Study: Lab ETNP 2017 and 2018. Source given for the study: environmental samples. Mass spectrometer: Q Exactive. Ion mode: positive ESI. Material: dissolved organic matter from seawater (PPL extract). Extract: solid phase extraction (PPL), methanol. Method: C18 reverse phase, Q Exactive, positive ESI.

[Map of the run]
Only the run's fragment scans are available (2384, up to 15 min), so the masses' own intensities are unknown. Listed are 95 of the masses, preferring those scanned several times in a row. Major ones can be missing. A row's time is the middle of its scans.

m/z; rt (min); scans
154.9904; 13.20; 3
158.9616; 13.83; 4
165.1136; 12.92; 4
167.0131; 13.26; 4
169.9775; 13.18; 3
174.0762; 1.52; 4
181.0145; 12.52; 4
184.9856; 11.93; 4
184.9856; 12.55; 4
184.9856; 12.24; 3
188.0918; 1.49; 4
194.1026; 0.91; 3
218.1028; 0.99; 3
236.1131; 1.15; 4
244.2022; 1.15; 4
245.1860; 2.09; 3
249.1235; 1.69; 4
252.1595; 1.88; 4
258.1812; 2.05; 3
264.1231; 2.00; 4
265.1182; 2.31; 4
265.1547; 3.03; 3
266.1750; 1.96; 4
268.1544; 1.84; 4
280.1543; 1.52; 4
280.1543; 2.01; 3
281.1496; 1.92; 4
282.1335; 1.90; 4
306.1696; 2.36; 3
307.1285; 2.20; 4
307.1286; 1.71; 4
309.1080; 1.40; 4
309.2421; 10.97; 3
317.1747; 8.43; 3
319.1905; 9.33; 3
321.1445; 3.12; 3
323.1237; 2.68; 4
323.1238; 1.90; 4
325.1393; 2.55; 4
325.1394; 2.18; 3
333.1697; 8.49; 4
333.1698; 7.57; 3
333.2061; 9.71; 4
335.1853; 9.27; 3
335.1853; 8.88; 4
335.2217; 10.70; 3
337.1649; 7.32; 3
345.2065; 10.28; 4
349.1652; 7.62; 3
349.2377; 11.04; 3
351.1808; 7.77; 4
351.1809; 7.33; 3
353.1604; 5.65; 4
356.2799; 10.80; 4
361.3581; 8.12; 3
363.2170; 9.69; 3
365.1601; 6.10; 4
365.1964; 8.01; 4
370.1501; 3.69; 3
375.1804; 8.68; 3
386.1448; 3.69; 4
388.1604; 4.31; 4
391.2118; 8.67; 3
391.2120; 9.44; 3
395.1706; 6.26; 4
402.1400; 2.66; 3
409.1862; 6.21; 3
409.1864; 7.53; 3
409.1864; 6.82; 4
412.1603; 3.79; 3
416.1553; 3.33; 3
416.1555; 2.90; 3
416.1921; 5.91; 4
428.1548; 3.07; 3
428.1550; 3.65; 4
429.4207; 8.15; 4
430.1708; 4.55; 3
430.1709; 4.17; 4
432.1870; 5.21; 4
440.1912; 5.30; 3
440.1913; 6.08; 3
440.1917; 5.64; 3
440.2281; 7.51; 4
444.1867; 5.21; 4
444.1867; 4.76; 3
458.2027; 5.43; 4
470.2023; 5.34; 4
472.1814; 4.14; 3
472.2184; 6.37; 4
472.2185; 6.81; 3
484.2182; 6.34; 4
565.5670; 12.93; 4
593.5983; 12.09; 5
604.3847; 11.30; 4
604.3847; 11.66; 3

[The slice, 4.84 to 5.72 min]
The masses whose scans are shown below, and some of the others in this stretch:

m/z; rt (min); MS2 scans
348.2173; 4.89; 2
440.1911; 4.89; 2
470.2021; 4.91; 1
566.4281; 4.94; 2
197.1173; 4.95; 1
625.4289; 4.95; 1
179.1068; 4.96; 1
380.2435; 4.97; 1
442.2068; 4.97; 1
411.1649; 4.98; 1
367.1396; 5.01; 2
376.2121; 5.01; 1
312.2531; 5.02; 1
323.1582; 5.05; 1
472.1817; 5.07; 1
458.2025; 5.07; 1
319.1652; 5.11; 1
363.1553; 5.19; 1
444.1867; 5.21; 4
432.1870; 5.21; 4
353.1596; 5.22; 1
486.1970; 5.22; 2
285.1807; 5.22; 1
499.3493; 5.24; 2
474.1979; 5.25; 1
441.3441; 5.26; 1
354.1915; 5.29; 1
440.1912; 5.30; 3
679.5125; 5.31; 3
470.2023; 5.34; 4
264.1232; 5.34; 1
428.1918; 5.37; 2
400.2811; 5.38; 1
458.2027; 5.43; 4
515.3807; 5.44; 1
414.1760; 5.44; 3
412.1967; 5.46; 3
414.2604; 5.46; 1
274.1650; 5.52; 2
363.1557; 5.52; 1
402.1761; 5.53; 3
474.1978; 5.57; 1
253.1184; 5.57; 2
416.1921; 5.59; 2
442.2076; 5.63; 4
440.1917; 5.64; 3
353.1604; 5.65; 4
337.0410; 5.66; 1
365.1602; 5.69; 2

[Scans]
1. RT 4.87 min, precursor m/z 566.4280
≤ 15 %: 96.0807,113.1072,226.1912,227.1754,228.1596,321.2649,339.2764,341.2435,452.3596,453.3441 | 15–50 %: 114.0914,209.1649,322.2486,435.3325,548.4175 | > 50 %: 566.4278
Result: [M+H]+ of C30H55N5O5; best candidate, uncertain: O=C1CCCCCNC(=O)CCCCCNC(=O)CCCCCNC(=O)CCCCCNC(=O)CCCCCN1. (p = 0.58).
Peak formulas, by exact mass: 566.4278 precursor; 548.4175 C30H54N5O4+ (H2O lost); 453.3441 C24H45N4O4+ (C6H11NO lost); 452.3596 C24H46N5O3+ (C6H10O2 lost); 435.3325 C24H43N4O3+ (C6H13NO2 lost); 341.2435 C18H33N2O4+; 339.2764 C18H35N4O2+; 322.2486 C18H32N3O2+; 228.1596 C12H22NO3+; 227.1754 C12H23N2O2+; 226.1912 C12H24N3O+; 209.1649 C12H21N2O+; 114.0914 C6H12NO+; 113.1072 C6H13N2+; 96.0807 C6H10N+
Structure candidates for C30H55N5O5 [M+H]+, most likely first: O=C1CCCCCNC(=O)CCCCCNC(=O)CCCCCNC(=O)CCCCCNC(=O)CCCCCN1, p=0.58; something else, p=0.42

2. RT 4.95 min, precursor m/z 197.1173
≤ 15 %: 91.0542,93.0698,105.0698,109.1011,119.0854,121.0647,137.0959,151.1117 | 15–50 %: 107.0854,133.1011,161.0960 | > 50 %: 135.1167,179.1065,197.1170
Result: [M+H]+ of Loliolide (C11H16O3); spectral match. CC1(C)CC(O)CC2(C)OC(=O)C=C12. Belongs to Organoheterocyclic compounds / Benzofurans.
Peak formulas, by exact mass: 197.1170 precursor; 179.1065 C11H15O2+ (H2O lost); 161.0960 C11H13O+ (2 H2O lost); 151.1117 C10H15O+ (CH2O2 lost); 137.0959 C9H13O+ (C2H4O2 lost); 135.1167 C10H15+ (CH2O3 lost); 133.1011 C10H13+ (CH2O2 + H2O lost); 121.0647 C8H9O+ (C3H8O2 lost); 119.0854 C9H11+ (C2H6O3 lost); 109.1011 C8H13+ (C3H4O3 lost); 107.0854 C8H11+ (C3H6O3 lost); 105.0698 C8H9+ (C3H8O3 lost); 93.0698 C7H9+ (C4H8O3 lost); 91.0542 C7H7+ (C4H10O3 lost)

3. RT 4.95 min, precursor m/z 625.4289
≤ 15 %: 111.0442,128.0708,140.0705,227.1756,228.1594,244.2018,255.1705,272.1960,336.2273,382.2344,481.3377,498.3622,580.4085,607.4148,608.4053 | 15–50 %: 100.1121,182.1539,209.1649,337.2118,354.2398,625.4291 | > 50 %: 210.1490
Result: Ion C31H57N6O7+, likely [M+H]+ of C31H56N6O7; structure open. (p = 0.83).
Peak formulas, by exact mass: 625.4291 precursor; 580.4085 C30H54N5O6+ (CH3NO lost); 481.3377 C25H45N4O5+ (C6H12N2O2 lost); 382.2344 C19H32N3O5+; 354.2398 C18H32N3O4+; 337.2118 C18H29N2O4+; 336.2273 C18H30N3O3+; 272.1960 C13H26N3O3+; 255.1705 C13H23N2O3+; 244.2018 C12H26N3O2+; 228.1594 C12H22NO3+; 227.1756 C12H23N2O2+; 210.1490 C12H20NO2+; 209.1649 C12H21N2O+; 182.1539 C11H20NO+; 140.0705 C7H10NO2+; 128.0708 C6H10NO2+; 111.0442 C6H7O2+; 100.1121 C6H14N+

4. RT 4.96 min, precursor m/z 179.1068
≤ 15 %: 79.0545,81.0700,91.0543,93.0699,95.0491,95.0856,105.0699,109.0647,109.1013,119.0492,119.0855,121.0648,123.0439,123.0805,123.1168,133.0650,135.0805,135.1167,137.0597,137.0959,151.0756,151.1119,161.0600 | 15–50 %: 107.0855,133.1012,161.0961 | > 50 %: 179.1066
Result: Elutes with scan 2, and the two masses fit one molecule, C11H16O3, as [M+H]+ there and [M+H-H2O]+ here. The ion is then C11H15O2+.
Peak formulas, by exact mass: 179.1066 precursor; 161.0961 C11H13O+ (H2O lost); 151.1119 C10H15O+ (CO lost); 151.0756 C9H11O2+ (C2H4 lost); 137.0959 C9H13O+ (C2H2O lost); 137.0597 C8H9O2+ (C3H6 lost); 135.1167 C10H15+ (CO2 lost); 135.0805 C9H11O+ (C2H4O lost); 133.1012 C10H13+ (CH2O2 lost); 133.0650 C9H9O+ (C2H6O lost); 123.1168 C9H15+ (C2O2 lost); 123.0805 C8H11O+ (C3H4O lost); 123.0439 C7H7O2+ (C4H8 lost); 121.0648 C8H9O+ (C3H6O lost); 119.0855 C9H11+ (C2H4O2 lost); 119.0492 C8H7O+ (C3H8O lost); 109.1013 C8H13+ (C3H2O2 lost); 109.0647 C7H9O+ (C4H6O lost); 107.0855 C8H11+ (C3H4O2 lost); 105.0699 C8H9+ (C3H6O2 lost); 95.0856 C7H11+ (C4H4O2 lost); 95.0491 C6H7O+ (C5H8O lost); 93.0699 C7H9+ (C4H6O2 lost); 91.0543 C7H7+ (C4H8O2 lost); 81.0700 C6H9+ (C5H6O2 lost); 79.0545 C6H7+ (C5H8O2 lost)

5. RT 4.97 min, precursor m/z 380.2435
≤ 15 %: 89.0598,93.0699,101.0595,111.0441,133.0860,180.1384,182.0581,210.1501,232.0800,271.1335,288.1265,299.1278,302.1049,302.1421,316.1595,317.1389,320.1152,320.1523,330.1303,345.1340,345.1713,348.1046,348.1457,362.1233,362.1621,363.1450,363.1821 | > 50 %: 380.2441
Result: Tentative composition C21H34NO5+.

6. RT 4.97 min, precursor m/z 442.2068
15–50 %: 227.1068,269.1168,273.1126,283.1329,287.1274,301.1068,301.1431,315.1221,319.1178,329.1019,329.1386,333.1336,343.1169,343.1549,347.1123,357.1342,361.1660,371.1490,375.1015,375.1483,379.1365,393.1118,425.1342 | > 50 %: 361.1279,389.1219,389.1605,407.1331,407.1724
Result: Ion C21H32NO9+, likely [M+NH4]+ of C21H28O9; structure open. (p = 0.90).
Peak formulas, by exact mass: 389.1605 C21H25O7+ (2 H2O + NH3 lost); 371.1490 C21H23O6+; 361.1660 C20H25O6+; 361.1279 C19H21O7+; 357.1342 C20H21O6+; 347.1123 C18H19O7+; 343.1549 C20H23O5+; 343.1169 C19H19O6+; 333.1336 C18H21O6+; 329.1386 C19H21O5+; 329.1019 C18H17O6+; 315.1221 C18H19O5+; 301.1431 C18H21O4+; 283.1329 C18H19O3+; 227.1068 C15H15O2+

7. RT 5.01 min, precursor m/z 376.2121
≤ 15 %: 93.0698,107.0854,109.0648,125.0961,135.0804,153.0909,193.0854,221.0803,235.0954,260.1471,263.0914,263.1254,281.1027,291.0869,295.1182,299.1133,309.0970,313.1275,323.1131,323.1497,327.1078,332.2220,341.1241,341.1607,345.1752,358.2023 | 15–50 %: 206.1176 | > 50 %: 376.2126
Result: Ion C21H30NO5+, likely [M+H]+ of C21H29NO5; structure open. (p = 0.74).
Peak formulas, by exact mass: 376.2126 precursor; 358.2023 C21H28NO4+ (H2O lost); 332.2220 C20H30NO3+ (CO2 lost); 263.0914 C14H15O5+ (C7H15N lost); 221.0803 C12H13O4+ (C9H17NO lost); 206.1176 C12H16NO2+ (C9H14O3 lost); 193.0854 C11H13O3+ (C10H17NO2 lost); 153.0909 C9H13O2+; 135.0804 C9H11O+; 125.0961 C8H13O+; 109.0648 C7H9O+; 107.0854 C8H11+; 93.0698 C7H9+

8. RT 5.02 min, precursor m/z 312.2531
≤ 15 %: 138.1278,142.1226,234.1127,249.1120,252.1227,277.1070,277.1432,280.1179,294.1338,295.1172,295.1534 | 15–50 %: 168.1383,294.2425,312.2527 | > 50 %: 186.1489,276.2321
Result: Ion C18H34NO3+, likely [M+H]+ of C18H33NO3; structure open. (p = 0.85).
Peak formulas, by exact mass: 312.2527 precursor; 294.2425 C18H32NO2+ (H2O lost); 276.2321 C18H30NO+ (2 H2O lost); 186.1489 C10H20NO2+ (C8H14O lost); 168.1383 C10H18NO+ (C8H16O2 lost)

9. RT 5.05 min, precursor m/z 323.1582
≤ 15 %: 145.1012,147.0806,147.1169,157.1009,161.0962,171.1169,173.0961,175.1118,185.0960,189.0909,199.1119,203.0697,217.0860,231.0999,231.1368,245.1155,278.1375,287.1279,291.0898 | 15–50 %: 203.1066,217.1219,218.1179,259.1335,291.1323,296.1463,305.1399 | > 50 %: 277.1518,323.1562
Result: Composition C14H24N2NaO5+; not identified further. This ion alone may not settle the call. (p = 0.94).
Peak formulas, by exact mass: 323.1562 precursor; 296.1463 C13H23NNaO5+ (HCN lost); 291.1323 C13H20N2NaO4+ (CH4O lost); 278.1375 C13H21NNaO4+ (CH3NO lost); 277.1518 C13H22N2NaO3+ (CH2O2 lost); 245.1155 C13H18NaO3+ (CH6N2O2 lost); 231.0999 C12H16NaO3+ (C2H8N2O2 lost); 218.1179 C13H16NO2+; 217.0860 C13H13O3+; 203.1066 C13H15O2+; 203.0697 C12H11O3+; 189.0909 C12H13O2+; 185.0960 C13H13O+; 175.1118 C12H15O+; 173.0961 C12H13O+; 171.1169 C13H15+; 161.0962 C11H13O+; 157.1009 C12H13+; 147.1169 C11H15+ (C3H9N2NaO5 lost); 147.0806 C10H11O+; 145.1012 C11H13+

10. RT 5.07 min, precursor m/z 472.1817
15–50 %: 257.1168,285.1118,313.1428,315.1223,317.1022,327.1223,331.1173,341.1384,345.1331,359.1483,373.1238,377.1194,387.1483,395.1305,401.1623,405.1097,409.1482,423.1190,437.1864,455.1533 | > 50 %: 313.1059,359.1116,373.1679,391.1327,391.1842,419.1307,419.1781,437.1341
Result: Composition C21H30NO11+; not identified further.

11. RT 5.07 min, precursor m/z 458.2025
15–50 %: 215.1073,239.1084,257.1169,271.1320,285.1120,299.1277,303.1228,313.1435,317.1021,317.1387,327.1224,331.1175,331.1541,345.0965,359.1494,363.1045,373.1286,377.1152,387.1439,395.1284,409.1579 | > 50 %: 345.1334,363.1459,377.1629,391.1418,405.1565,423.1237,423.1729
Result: Composition C21H32NO10+; not identified further.

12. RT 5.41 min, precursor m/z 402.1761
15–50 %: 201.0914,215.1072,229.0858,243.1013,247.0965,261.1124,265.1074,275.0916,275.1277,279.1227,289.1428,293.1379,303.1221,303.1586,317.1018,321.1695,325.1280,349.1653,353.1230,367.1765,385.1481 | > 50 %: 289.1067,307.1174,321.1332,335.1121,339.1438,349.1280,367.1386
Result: Ion C18H28NO9+, likely [M+NH4]+ of C18H24O9; structure open. (p = 0.99).
Peak formulas, by exact mass: 385.1481 C18H25O9+ (NH3 lost); 367.1386 C18H23O8+ (H2O + NH3 lost); 353.1230 C17H21O8+; 349.1280 C18H21O7+ (2 H2O + NH3 lost); 339.1438 C17H23O7+ (CH5NO2 lost); 335.1121 C17H19O7+; 325.1280 C16H21O7+ (C2H7NO2 lost); 321.1332 C17H21O6+; 317.1018 C17H17O6+; 307.1174 C16H19O6+; 303.1221 C17H19O5+; 293.1379 C16H21O5+ (C2H7NO4 lost); 289.1428 C17H21O4+; 289.1067 C16H17O5+; 279.1227 C15H19O5+ (C3H9NO4 lost); 275.1277 C16H19O4+; 275.0916 C15H15O5+; 265.1074 C14H17O5+ (C4H11NO4 lost); 261.1124 C15H17O4+; 243.1013 C15H15O3+; 215.1072 C14H15O2+; 201.0914 C13H13O2+

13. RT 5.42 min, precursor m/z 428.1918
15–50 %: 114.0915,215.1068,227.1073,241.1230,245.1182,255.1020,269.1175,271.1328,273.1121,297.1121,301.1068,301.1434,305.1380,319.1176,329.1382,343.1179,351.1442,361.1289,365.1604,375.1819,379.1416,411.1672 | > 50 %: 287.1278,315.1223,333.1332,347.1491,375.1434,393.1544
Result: Composition C20H30NO9+; not identified further. (p = 1.00).
Peak formulas, by exact mass: 393.1544 C20H25O8+ (H2O + NH3 lost); 375.1434 C20H23O7+ (2 H2O + NH3 lost); 365.1604 C19H25O7+ (CH5NO2 lost); 361.1289 C19H21O7+; 351.1442 C18H23O7+ (C2H7NO2 lost); 347.1491 C19H23O6+; 343.1179 C19H19O6+; 333.1332 C18H21O6+; 329.1382 C19H21O5+; 319.1176 C17H19O6+; 315.1223 C18H19O5+; 305.1380 C17H21O5+ (C3H9NO4 lost); 301.1434 C18H21O4+; 301.1068 C17H17O5+; 297.1121 C18H17O4+; 287.1278 C17H19O4+; 271.1328 C17H19O3+; 269.1175 C17H17O3+; 245.1182 C15H17O3+ (C5H13NO6 lost); 227.1073 C15H15O2+; 215.1068 C14H15O2+

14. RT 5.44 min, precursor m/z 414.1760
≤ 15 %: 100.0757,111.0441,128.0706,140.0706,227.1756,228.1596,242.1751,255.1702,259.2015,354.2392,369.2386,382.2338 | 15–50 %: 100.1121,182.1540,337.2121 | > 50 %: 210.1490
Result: Composition C19H28NO9+; not identified further. (p = 0.99).
Peak formulas, by exact mass: 242.1751 C13H24NO3+ (C6H4O6 lost); 228.1596 C12H22NO3+ (C7H6O6 lost); 210.1490 C12H20NO2+; 182.1540 C11H20NO+; 111.0441 C6H7O2+

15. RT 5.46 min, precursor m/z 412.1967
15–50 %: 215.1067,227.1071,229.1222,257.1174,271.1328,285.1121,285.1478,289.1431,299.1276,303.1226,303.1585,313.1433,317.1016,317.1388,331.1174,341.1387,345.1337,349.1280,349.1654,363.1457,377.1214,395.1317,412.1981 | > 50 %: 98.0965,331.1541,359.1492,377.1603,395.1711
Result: Composition C20H30NO8+; not identified further. (p = 1.00).
Peak formulas, by exact mass: 412.1981 precursor; 395.1711 C20H27O8+ (NH3 lost); 377.1603 C20H25O7+ (H2O + NH3 lost); 359.1492 C20H23O6+ (2 H2O + NH3 lost); 349.1654 C19H25O6+ (CH5NO2 lost); 349.1280 C18H21O7+; 345.1337 C19H21O6+; 341.1387 C20H21O5+; 331.1541 C19H23O5+; 331.1174 C18H19O6+; 317.1388 C18H21O5+; 317.1016 C17H17O6+; 313.1433 C19H21O4+; 303.1585 C18H23O4+ (C2H7NO4 lost); 303.1226 C17H19O5+; 299.1276 C18H19O4+; 289.1431 C17H21O4+ (C3H9NO4 lost); 285.1478 C18H21O3+; 285.1121 C17H17O4+; 271.1328 C17H19O3+; 229.1222 C15H17O2+ (C5H13NO6 lost); 215.1067 C14H15O2+ (C6H15NO6 lost)

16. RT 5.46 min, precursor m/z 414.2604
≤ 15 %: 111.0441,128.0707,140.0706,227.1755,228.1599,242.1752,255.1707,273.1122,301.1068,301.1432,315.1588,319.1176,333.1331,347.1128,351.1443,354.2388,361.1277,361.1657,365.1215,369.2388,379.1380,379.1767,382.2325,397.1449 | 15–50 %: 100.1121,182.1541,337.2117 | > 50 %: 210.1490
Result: Ion C20H36N3O6+, likely [M+H]+ of C20H35N3O6; structure open. (p = 0.91).
Peak formulas, by exact mass: 382.2325 C19H32N3O5+ (CH4O lost); 369.2388 C19H33N2O5+ (CH3NO lost); 354.2388 C18H32N3O4+ (C2H4O2 lost); 337.2117 C18H29N2O4+ (C2H7NO2 lost); 255.1707 C13H23N2O3+ (C7H13NO3 lost); 242.1752 C13H24NO3+ (C7H12N2O3 lost); 228.1599 C12H22NO3+ (C8H14N2O3 lost); 227.1755 C12H23N2O2+ (C8H13NO4 lost); 210.1490 C12H20NO2+; 182.1541 C11H20NO+; 140.0706 C7H10NO2+; 128.0707 C6H10NO2+; 111.0441 C6H7O2+; 100.1121 C6H14N+

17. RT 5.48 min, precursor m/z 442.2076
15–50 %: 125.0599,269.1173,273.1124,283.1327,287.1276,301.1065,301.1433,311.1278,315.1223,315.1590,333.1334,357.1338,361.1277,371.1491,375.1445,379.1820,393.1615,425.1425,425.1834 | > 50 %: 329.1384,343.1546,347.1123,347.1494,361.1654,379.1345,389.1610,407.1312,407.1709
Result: Ion C21H32NO9+, likely [M+NH4]+ of C21H28O9; structure open. (p = 0.97).
Peak formulas, by exact mass: 407.1709 C21H27O8+ (H2O + NH3 lost); 389.1610 C21H25O7+ (2 H2O + NH3 lost); 375.1445 C20H23O7+; 371.1491 C21H23O6+; 361.1654 C20H25O6+; 361.1277 C19H21O7+; 357.1338 C20H21O6+; 347.1494 C19H23O6+; 347.1123 C18H19O7+; 343.1546 C20H23O5+; 333.1334 C18H21O6+; 329.1384 C19H21O5+; 315.1590 C19H23O4+; 315.1223 C18H19O5+; 311.1278 C19H19O4+; 301.1433 C18H21O4+; 283.1327 C18H19O3+; 125.0599 C7H9O2+

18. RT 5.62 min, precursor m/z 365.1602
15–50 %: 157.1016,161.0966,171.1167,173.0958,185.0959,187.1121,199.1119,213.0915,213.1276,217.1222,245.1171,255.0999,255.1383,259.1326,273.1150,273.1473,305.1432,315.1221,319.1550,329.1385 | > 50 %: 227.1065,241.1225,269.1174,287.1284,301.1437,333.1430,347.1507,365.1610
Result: Ion C19H25O7+, likely [M+H]+ of C19H24O7; structure open. (p = 0.95).
Peak formulas, by exact mass: 365.1610 precursor; 329.1385 C19H21O5+ (2 H2O lost); 319.1550 C18H23O5+ (CH2O2 lost); 315.1221 C18H19O5+; 301.1437 C18H21O4+ (CH2O2 + H2O lost); 287.1284 C17H19O4+ (C2H6O3 lost); 269.1174 C17H17O3+; 259.1326 C16H19O3+ (C3H6O4 lost); 255.1383 C17H19O2+ (C2H6O5 lost); 245.1171 C15H17O3+ (C4H8O4 lost); 241.1225 C16H17O2+ (C3H8O5 lost); 227.1065 C15H15O2+ (C4H10O5 lost); 217.1222 C14H17O2+ (C5H8O5 lost); 213.1276 C15H17O+ (C4H8O6 lost); 213.0915 C14H13O2+ (C5H12O5 lost); 199.1119 C14H15O+ (C5H10O6 lost); 187.1121 C13H15O+ (C6H10O6 lost); 185.0959 C13H13O+ (C6H12O6 lost); 173.0958 C12H13O+ (C7H12O6 lost); 171.1167 C13H15+ (C6H10O7 lost); 161.0966 C11H13O+; 157.1016 C12H13+

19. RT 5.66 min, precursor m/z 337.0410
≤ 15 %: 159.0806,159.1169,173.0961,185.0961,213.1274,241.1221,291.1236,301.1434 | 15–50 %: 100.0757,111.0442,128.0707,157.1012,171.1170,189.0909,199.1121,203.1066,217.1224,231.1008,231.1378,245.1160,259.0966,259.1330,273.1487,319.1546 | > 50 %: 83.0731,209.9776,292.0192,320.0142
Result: Losses from the precursor: NH3 to 320.0142, CH3NO to 292.0192. Small ions: 128.0707 C6H10NO2+, 111.0442 C6H7O2+, 100.0757 C5H10NO+. Ranked ion formulas (unconfirmed): C8H15N2NaO9P+ 0.49; C15H14ClN2O3S+ 0.48.

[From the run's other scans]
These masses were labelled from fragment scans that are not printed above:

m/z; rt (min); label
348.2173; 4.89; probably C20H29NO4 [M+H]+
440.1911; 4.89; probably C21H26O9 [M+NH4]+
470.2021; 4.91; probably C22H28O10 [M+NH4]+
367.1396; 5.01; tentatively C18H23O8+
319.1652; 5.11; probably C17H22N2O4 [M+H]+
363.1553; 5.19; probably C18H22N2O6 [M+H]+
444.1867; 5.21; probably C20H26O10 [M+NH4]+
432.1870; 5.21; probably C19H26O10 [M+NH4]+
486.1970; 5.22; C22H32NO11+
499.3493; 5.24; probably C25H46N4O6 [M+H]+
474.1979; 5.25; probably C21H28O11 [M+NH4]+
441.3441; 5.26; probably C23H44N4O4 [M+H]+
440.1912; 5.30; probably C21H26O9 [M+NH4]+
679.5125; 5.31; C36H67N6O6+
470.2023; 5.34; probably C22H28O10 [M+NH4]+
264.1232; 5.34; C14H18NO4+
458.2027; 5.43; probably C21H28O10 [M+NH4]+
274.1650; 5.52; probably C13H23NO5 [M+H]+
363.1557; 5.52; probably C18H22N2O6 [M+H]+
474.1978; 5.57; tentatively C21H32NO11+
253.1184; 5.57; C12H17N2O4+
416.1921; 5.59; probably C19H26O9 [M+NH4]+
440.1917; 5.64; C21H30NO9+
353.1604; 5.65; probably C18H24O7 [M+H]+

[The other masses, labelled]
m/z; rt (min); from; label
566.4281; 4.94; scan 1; tentatively O=C1CCCCCNC(=O)CCCCCNC(=O)CCCCCNC(=O)CCCCCNC(=O)CCCCCN1, C30H55N5O5 [M+H]+, usually a lab contaminant
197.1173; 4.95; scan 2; putatively Loliolide, C11H16O3 [M+H]+
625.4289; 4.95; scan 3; probably C31H56N6O7 [M+H]+
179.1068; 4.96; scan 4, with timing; probably [M+H-H2O]+ of the molecule that gives 197.1173 (putatively Loliolide)
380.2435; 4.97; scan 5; tentatively C21H34NO5+
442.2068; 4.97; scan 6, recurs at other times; probably C21H28O9 [M+NH4]+ (perhaps background, or a peak's tail)
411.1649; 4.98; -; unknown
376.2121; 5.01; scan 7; probably C21H29NO5 [M+H]+
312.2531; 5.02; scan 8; probably C18H33NO3 [M+H]+
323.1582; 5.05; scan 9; probably C14H24N2NaO5+
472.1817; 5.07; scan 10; probably C21H30NO11+
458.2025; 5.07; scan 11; probably C21H32NO10+
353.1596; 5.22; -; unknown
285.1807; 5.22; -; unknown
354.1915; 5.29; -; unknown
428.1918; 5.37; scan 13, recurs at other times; C20H30NO9+ (perhaps background, or a peak's tail)
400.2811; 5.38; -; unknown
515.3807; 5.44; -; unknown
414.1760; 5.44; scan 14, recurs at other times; C19H28NO9+ (perhaps background, or a peak's tail)
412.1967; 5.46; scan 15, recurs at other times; C20H30NO8+ (perhaps background, or a peak's tail)
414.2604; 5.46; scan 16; probably C20H35N3O6 [M+H]+
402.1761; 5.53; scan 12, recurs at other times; probably C18H24O9 [M+NH4]+ (perhaps background, or a peak's tail)
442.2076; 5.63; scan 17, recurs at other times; probably C21H28O9 [M+NH4]+ (perhaps background, or a peak's tail)
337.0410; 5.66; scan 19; unknown
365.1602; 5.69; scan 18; probably C19H24O7 [M+H]+

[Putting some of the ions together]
- At 4.95 min, 2 masses probably come from one molecule, putatively Loliolide (C11H16O3): 197.1173 [M+H]+ and 179.1068 [M+H-H2O]+.